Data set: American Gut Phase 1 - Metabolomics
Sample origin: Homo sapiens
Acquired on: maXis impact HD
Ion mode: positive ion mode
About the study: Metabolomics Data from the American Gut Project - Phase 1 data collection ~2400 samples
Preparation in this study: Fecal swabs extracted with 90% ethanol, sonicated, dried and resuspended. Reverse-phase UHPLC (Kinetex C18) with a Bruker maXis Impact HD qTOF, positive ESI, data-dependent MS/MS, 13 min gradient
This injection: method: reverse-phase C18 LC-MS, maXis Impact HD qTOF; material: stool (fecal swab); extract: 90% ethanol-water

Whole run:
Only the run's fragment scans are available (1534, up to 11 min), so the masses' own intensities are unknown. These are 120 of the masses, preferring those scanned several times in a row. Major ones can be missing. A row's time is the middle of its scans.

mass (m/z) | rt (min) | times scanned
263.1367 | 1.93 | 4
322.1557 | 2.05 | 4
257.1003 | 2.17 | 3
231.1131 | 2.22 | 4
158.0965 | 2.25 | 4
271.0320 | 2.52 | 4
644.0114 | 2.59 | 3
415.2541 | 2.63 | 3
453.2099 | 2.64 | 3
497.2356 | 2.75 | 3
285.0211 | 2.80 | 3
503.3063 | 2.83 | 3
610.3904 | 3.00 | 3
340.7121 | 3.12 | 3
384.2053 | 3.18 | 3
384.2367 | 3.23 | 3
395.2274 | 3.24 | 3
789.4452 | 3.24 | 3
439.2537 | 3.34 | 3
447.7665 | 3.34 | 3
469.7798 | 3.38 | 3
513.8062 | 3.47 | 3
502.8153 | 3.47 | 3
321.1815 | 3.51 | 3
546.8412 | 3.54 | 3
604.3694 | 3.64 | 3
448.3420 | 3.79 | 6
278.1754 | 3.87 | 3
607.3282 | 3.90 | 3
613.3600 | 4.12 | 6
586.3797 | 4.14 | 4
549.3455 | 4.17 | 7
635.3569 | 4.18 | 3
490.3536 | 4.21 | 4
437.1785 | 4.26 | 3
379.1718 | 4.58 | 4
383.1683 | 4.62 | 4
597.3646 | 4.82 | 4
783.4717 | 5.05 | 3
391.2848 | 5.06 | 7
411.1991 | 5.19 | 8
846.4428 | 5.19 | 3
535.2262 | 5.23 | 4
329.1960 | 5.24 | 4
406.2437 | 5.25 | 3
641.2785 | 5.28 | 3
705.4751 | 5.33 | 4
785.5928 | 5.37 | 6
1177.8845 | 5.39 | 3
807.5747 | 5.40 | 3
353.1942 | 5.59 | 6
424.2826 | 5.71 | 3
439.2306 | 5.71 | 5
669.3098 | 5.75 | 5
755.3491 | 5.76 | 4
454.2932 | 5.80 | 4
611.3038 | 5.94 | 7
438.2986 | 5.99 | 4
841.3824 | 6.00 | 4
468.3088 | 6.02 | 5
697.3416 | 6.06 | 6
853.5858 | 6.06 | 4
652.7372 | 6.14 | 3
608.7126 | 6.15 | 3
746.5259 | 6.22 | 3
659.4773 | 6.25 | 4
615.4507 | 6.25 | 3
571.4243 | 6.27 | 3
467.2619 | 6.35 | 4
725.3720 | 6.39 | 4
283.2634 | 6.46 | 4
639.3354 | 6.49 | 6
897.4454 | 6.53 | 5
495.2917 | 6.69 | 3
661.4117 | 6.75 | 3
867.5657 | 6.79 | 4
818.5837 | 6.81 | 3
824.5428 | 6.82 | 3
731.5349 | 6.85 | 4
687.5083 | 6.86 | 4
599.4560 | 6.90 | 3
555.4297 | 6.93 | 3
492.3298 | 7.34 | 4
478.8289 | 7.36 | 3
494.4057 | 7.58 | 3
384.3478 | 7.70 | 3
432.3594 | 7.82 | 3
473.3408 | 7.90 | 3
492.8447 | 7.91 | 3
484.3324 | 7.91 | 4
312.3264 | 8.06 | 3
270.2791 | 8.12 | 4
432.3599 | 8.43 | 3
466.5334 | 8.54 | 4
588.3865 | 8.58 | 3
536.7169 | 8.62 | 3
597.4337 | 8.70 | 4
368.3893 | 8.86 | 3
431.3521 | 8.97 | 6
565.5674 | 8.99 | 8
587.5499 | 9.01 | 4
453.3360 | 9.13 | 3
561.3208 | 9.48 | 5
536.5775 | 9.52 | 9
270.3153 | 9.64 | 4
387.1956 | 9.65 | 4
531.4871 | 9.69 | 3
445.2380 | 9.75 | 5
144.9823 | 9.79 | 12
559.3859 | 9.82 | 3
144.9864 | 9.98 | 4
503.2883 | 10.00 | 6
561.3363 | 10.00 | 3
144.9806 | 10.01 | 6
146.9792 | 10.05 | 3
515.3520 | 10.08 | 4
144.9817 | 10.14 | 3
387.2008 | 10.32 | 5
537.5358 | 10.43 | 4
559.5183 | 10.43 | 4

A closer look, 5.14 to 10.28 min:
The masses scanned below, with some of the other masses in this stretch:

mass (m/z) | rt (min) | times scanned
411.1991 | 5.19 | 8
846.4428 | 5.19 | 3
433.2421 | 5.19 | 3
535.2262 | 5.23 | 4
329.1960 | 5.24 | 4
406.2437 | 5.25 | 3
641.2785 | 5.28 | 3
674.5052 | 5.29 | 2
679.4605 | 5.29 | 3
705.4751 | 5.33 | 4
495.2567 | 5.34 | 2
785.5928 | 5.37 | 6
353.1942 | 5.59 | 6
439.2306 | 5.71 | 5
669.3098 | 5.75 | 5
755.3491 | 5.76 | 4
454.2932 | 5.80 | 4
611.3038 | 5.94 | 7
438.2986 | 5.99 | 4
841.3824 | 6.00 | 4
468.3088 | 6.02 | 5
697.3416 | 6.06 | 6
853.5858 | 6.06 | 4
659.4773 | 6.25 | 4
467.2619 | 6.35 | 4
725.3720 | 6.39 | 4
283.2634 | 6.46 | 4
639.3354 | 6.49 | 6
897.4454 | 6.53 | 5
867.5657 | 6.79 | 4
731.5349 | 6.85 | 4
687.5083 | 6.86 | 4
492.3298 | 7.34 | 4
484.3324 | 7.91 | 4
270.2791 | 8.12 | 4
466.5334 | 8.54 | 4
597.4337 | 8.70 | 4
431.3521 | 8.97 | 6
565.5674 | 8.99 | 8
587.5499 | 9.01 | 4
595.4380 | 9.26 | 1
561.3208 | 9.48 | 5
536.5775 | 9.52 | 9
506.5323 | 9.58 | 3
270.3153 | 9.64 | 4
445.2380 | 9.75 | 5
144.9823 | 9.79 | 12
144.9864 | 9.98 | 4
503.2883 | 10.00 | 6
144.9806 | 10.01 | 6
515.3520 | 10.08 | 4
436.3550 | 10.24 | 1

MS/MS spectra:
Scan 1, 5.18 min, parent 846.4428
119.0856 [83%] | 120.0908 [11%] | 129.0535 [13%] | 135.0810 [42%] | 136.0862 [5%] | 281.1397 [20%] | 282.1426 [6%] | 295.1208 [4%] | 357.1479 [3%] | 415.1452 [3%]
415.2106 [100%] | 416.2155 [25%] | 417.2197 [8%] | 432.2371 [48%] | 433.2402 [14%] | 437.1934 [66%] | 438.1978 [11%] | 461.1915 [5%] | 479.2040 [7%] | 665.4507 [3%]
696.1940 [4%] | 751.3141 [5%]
Low-mass fragments fit 135.0810 C9H11O+, 119.0856 C9H11+.

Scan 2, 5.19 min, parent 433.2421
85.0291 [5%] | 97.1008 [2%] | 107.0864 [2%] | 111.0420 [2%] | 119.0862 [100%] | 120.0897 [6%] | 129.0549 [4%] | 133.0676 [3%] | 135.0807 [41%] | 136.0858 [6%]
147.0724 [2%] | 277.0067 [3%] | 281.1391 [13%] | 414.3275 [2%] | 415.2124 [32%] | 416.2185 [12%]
Low-mass fragments fit 135.0807 C9H11O+, 119.0862 C9H11+.

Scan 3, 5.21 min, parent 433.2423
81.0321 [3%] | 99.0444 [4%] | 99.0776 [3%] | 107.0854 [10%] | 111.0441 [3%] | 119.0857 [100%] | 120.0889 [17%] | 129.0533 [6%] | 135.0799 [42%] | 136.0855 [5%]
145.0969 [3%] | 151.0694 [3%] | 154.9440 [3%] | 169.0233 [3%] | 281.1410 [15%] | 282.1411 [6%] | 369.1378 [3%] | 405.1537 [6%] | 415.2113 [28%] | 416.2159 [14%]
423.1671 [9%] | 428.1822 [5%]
Neutral losses: NH3 to 416.2159. Low-mass fragments fit 119.0857 C9H11+, 107.0854 C8H11+. Formula candidates: C22H33N4O5+ 0.22.

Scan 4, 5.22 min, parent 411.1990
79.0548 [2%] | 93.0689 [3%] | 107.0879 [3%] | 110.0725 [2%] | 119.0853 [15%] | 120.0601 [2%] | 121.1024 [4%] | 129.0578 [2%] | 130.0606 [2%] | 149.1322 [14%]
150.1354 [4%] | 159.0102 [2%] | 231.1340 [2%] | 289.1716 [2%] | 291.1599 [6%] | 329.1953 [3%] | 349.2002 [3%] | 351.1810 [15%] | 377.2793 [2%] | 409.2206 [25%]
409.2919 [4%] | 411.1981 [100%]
Ion C19H32NaO8+, likely [M+Na]+ of C19H32O8; structure open. Confidence 0.89.
Annotated peaks:
- 79.0548 C6H7+
- 93.0689 C7H9+
- 119.0853 C9H11+
- 149.1322 C11H17+
- 231.1340 C13H20NaO2+
- 291.1599 C17H23O4+
- 329.1953 C17H29O6+
- 351.1810 C19H27O6+
- 411.1981 C19H32NaO8+ precursor

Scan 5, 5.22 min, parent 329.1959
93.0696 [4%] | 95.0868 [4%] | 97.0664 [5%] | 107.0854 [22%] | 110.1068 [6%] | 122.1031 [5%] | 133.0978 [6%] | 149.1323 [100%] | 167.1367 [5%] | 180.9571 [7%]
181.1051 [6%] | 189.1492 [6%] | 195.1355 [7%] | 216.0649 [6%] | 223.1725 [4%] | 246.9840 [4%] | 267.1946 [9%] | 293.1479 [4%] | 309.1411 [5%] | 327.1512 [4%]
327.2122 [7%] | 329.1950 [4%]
The ion is C17H29O6+. This scan alone may not settle the call. Confidence 0.91.
Annotated peaks:
- 93.0696 C7H9+
- 107.0854 C8H11+
- 149.1323 C11H17+
- 189.1492 C10H21O3+
- 267.1946 C16H27O3+
- 329.1950 C17H29O6+ precursor

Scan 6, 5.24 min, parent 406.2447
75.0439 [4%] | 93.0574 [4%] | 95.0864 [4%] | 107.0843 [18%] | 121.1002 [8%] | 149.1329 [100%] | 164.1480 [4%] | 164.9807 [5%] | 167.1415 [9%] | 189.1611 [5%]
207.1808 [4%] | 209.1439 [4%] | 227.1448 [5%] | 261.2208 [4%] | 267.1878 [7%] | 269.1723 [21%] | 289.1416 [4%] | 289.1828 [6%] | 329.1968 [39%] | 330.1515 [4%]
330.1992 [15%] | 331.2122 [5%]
Elutes with scan 4, and together they fit one molecule, C19H32O8, as [M+Na]+ there and [M+NH4]+ here. That would make the ion C19H36NO8+.
Annotated peaks:
- 75.0439 C3H7O2+
- 121.1002 C9H13+
- 149.1329 C11H17+
- 261.2208 C18H29O+
- 289.1416 C17H21O4+
- 329.1968 C17H29O6+
- 331.2122 C17H31O6+

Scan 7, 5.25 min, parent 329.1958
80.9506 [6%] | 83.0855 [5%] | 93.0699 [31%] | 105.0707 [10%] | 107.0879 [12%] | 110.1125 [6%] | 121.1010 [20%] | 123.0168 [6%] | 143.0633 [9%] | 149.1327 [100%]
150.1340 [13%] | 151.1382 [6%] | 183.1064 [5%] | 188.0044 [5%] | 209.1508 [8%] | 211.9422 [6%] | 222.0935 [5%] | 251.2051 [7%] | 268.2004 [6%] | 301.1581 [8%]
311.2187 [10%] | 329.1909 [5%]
The ion is C17H29O6+. This scan alone may not settle the call. Confidence 0.91.
Annotated peaks:
- 83.0855 C6H11+
- 93.0699 C7H9+
- 105.0707 C8H9+
- 121.1010 C9H13+
- 149.1327 C11H17+

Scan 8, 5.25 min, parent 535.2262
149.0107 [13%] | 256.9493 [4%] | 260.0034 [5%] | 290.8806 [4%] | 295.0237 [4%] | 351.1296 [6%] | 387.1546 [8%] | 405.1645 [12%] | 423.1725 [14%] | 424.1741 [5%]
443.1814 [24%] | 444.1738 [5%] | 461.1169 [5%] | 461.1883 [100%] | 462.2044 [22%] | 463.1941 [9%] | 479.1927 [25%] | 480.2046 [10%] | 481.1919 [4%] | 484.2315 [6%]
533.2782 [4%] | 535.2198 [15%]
Formula candidates: C24H36N2NaO10+ 0.11.

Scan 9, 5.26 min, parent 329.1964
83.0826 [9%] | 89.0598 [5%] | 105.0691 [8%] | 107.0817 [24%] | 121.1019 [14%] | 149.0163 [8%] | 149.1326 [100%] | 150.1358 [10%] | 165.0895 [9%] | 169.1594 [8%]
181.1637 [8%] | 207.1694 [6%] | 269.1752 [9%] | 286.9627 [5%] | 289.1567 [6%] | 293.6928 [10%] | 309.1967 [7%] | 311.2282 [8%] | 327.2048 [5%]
Ion C17H29O6+, likely [M+H]+ of C17H28O6; structure open. Confidence 0.82. Likely class: Carboxylic acids and derivatives. This scan alone may not settle the call.
Annotated peaks:
- 89.0598 C4H9O2+
- 105.0691 C8H9+
- 121.1019 C9H13+
- 149.1326 C11H17+
- 169.1594 C11H21O+
- 269.1752 C15H25O4+

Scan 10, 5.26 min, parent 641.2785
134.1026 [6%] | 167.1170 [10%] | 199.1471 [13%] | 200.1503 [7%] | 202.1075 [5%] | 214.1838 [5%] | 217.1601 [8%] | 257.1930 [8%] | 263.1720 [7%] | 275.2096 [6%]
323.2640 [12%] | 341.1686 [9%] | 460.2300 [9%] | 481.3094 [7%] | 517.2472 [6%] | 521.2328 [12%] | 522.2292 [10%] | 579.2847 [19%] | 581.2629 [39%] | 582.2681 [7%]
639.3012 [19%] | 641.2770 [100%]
Best ion formula, uncertain: C29H46NaO14+. This scan alone may not settle the call.

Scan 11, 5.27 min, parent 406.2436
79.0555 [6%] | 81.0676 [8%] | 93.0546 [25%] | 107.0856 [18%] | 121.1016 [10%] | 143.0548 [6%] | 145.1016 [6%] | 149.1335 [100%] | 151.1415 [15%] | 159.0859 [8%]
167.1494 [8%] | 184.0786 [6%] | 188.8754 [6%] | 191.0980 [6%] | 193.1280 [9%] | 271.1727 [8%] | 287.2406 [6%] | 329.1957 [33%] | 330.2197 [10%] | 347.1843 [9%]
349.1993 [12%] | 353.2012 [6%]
Elutes with scan 4, and the two masses fit one molecule, C19H32O8, as [M+Na]+ there and [M+NH4]+ here. That would make the ion C19H36NO8+.

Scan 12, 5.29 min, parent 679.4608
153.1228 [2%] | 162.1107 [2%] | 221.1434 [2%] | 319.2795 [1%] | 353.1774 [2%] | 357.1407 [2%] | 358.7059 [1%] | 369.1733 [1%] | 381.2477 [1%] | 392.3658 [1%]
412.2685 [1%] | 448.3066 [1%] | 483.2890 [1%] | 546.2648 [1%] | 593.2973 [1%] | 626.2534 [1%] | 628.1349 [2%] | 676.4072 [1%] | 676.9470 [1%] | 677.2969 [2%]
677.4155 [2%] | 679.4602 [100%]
Best ion formula, uncertain: C33H68NaO12+. Another ion of the same compound would help confirm this.

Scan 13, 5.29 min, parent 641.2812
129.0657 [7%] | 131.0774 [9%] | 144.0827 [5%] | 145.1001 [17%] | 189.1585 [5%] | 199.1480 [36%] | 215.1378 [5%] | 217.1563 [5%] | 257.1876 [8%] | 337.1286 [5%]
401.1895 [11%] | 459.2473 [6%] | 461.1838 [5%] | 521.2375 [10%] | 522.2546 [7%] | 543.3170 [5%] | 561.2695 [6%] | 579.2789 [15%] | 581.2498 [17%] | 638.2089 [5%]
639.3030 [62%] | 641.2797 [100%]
Best ion formula, uncertain: C29H46NaO14+. This scan alone may not settle the call.

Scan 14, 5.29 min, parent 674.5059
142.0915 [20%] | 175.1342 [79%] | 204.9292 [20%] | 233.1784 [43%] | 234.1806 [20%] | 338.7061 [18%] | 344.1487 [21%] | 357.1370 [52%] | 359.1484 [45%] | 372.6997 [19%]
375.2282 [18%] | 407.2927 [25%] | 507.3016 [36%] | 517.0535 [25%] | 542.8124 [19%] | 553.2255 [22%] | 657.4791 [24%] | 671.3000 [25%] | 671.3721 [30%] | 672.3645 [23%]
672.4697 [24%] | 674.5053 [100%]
Best ion formula, uncertain: C33H72NO12+. This scan alone may not settle the call.

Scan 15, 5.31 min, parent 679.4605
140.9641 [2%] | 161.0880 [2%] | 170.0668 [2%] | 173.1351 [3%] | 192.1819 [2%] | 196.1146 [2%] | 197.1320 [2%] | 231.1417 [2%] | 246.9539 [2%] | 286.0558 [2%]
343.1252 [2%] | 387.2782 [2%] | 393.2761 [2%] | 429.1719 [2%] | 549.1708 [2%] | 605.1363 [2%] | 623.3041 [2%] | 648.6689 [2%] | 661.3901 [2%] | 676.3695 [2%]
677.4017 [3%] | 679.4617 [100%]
Best ion formula, uncertain: C33H68NaO12+. Another ion of the same compound would help confirm this.

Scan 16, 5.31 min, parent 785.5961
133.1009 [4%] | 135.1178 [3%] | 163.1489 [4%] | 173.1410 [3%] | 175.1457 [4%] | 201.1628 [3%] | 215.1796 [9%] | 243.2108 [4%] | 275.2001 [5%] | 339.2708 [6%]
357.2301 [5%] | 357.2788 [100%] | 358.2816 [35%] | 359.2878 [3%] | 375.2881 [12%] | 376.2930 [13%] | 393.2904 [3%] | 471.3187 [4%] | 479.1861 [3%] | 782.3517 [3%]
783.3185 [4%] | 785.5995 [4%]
Best ion formula, uncertain: C48H81O8+. Confidence 0.80.
Annotated peaks:
- 133.1009 C10H13+
- 215.1796 C16H23+
- 243.2108 C18H27+
- 275.2001 C18H27O2+
- 357.2788 C24H37O2+
- 375.2881 C24H39O3+
- 785.5995 C48H81O8+ precursor

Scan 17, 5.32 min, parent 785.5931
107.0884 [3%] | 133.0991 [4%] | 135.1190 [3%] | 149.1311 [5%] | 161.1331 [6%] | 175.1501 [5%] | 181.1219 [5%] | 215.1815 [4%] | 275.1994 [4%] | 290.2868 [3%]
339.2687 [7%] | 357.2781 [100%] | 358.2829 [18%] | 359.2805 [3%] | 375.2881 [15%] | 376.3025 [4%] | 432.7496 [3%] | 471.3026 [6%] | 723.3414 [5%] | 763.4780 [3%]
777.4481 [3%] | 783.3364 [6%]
The ion is C48H81O8+. This scan alone may not settle the call. Confidence 0.98.
Annotated peaks:
- 161.1331 C12H17+
- 181.1219 C11H17O2+
- 339.2687 C24H35O+
- 357.2781 C24H37O2+
- 375.2881 C24H39O3+

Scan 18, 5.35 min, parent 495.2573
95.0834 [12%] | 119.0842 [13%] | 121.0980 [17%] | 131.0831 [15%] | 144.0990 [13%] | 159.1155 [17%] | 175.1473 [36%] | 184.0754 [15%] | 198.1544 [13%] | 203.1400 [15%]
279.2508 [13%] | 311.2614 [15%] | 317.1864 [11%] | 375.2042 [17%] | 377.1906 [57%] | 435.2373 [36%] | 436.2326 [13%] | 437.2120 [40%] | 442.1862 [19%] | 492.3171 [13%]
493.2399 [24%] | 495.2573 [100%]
Best ion formula, uncertain: C24H40NaO9+. This scan alone may not settle the call.

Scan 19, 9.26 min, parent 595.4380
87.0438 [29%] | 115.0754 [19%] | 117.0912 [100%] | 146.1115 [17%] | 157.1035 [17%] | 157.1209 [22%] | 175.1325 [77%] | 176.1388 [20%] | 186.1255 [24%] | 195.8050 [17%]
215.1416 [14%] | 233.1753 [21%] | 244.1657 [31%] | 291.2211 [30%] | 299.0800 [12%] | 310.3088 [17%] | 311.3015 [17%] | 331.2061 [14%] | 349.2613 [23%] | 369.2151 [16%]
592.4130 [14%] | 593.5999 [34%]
Low-mass fragments fit 117.0912 C6H13O2+, 115.0754 C6H11O2+, 87.0438 C4H7O2+.

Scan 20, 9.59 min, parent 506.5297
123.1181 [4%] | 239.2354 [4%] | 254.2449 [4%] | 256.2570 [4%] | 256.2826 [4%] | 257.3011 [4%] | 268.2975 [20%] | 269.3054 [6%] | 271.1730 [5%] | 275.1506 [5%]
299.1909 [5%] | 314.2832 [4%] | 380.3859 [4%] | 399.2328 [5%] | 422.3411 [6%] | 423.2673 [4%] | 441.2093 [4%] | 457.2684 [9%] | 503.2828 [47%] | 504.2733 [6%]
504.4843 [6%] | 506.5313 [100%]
Best ion formula, uncertain: C34H68NO+.

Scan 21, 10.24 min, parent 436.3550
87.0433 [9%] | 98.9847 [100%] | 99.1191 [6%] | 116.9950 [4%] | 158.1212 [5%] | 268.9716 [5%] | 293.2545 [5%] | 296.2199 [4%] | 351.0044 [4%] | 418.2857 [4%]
Best ion formula, uncertain: C23H51NO4P+. Confidence 0.71.
Annotated peaks:
- 98.9847 H4O4P+

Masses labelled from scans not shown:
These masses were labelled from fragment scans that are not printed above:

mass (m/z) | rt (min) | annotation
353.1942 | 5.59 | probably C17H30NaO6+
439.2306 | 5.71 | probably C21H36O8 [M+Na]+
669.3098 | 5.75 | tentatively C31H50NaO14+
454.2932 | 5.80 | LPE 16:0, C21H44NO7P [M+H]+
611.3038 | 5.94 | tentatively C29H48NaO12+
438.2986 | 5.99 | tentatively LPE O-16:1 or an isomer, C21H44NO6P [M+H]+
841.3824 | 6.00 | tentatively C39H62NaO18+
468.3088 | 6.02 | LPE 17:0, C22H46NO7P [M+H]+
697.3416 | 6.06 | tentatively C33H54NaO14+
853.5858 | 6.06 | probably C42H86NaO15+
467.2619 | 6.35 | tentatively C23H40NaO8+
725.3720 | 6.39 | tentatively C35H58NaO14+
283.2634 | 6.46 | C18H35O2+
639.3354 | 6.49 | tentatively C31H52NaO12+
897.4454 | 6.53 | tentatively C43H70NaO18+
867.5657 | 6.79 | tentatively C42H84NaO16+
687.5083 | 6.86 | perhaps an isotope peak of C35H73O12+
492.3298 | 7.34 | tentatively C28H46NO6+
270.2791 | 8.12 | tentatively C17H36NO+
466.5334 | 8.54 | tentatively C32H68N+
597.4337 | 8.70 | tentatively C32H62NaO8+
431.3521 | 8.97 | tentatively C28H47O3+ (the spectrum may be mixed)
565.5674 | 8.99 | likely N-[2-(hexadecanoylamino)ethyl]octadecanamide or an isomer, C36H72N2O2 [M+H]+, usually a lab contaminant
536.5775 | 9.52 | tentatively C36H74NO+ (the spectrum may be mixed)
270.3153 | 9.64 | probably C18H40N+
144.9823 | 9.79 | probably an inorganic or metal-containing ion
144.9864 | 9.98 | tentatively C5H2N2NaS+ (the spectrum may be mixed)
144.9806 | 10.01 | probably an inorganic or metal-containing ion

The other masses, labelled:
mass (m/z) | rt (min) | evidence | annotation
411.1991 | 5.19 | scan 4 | probably C19H32O8 [M+Na]+
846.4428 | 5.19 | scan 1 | unknown
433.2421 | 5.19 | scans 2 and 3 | unknown
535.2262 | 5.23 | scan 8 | unknown
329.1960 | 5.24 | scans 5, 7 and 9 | probably C17H28O6 [M+H]+
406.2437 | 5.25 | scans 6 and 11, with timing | probably [M+NH4]+ of the molecule that gives 411.1991 (C19H32O8)
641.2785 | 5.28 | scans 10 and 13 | tentatively C29H46NaO14+
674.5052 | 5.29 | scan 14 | tentatively C33H72NO12+
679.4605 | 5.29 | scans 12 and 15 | tentatively C33H68NaO12+
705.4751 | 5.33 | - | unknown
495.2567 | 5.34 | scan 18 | tentatively C24H40NaO9+
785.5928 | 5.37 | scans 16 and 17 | tentatively C48H81O8+
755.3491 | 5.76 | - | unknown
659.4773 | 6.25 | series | likely a PEG-type polymer or detergent, in a series 44.026 Da apart in neutral mass
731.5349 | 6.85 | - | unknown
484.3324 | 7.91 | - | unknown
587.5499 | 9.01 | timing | probably [M+Na]+ of the molecule that gives 565.5674 (likely N-[2-(hexadecanoylamino)ethyl]octadecanamide or an isomer), usually a lab contaminant
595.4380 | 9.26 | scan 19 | unknown
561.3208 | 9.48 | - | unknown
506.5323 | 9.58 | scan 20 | tentatively C34H68NO+
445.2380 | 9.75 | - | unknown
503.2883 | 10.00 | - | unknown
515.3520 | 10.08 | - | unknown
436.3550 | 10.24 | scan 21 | tentatively C23H51NO4P+

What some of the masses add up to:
- At 5.19 min, 2 masses probably come from one molecule, C19H32O8: 411.1991 [M+Na]+ and 406.2437 [M+NH4]+.
- At 8.99 min, 2 masses probably come from one molecule, likely N-[2-(hexadecanoylamino)ethyl]octadecanamide or an isomer (C36H72N2O2), usually a lab contaminant: 565.5674 [M+H]+ and 587.5499 [M+Na]+.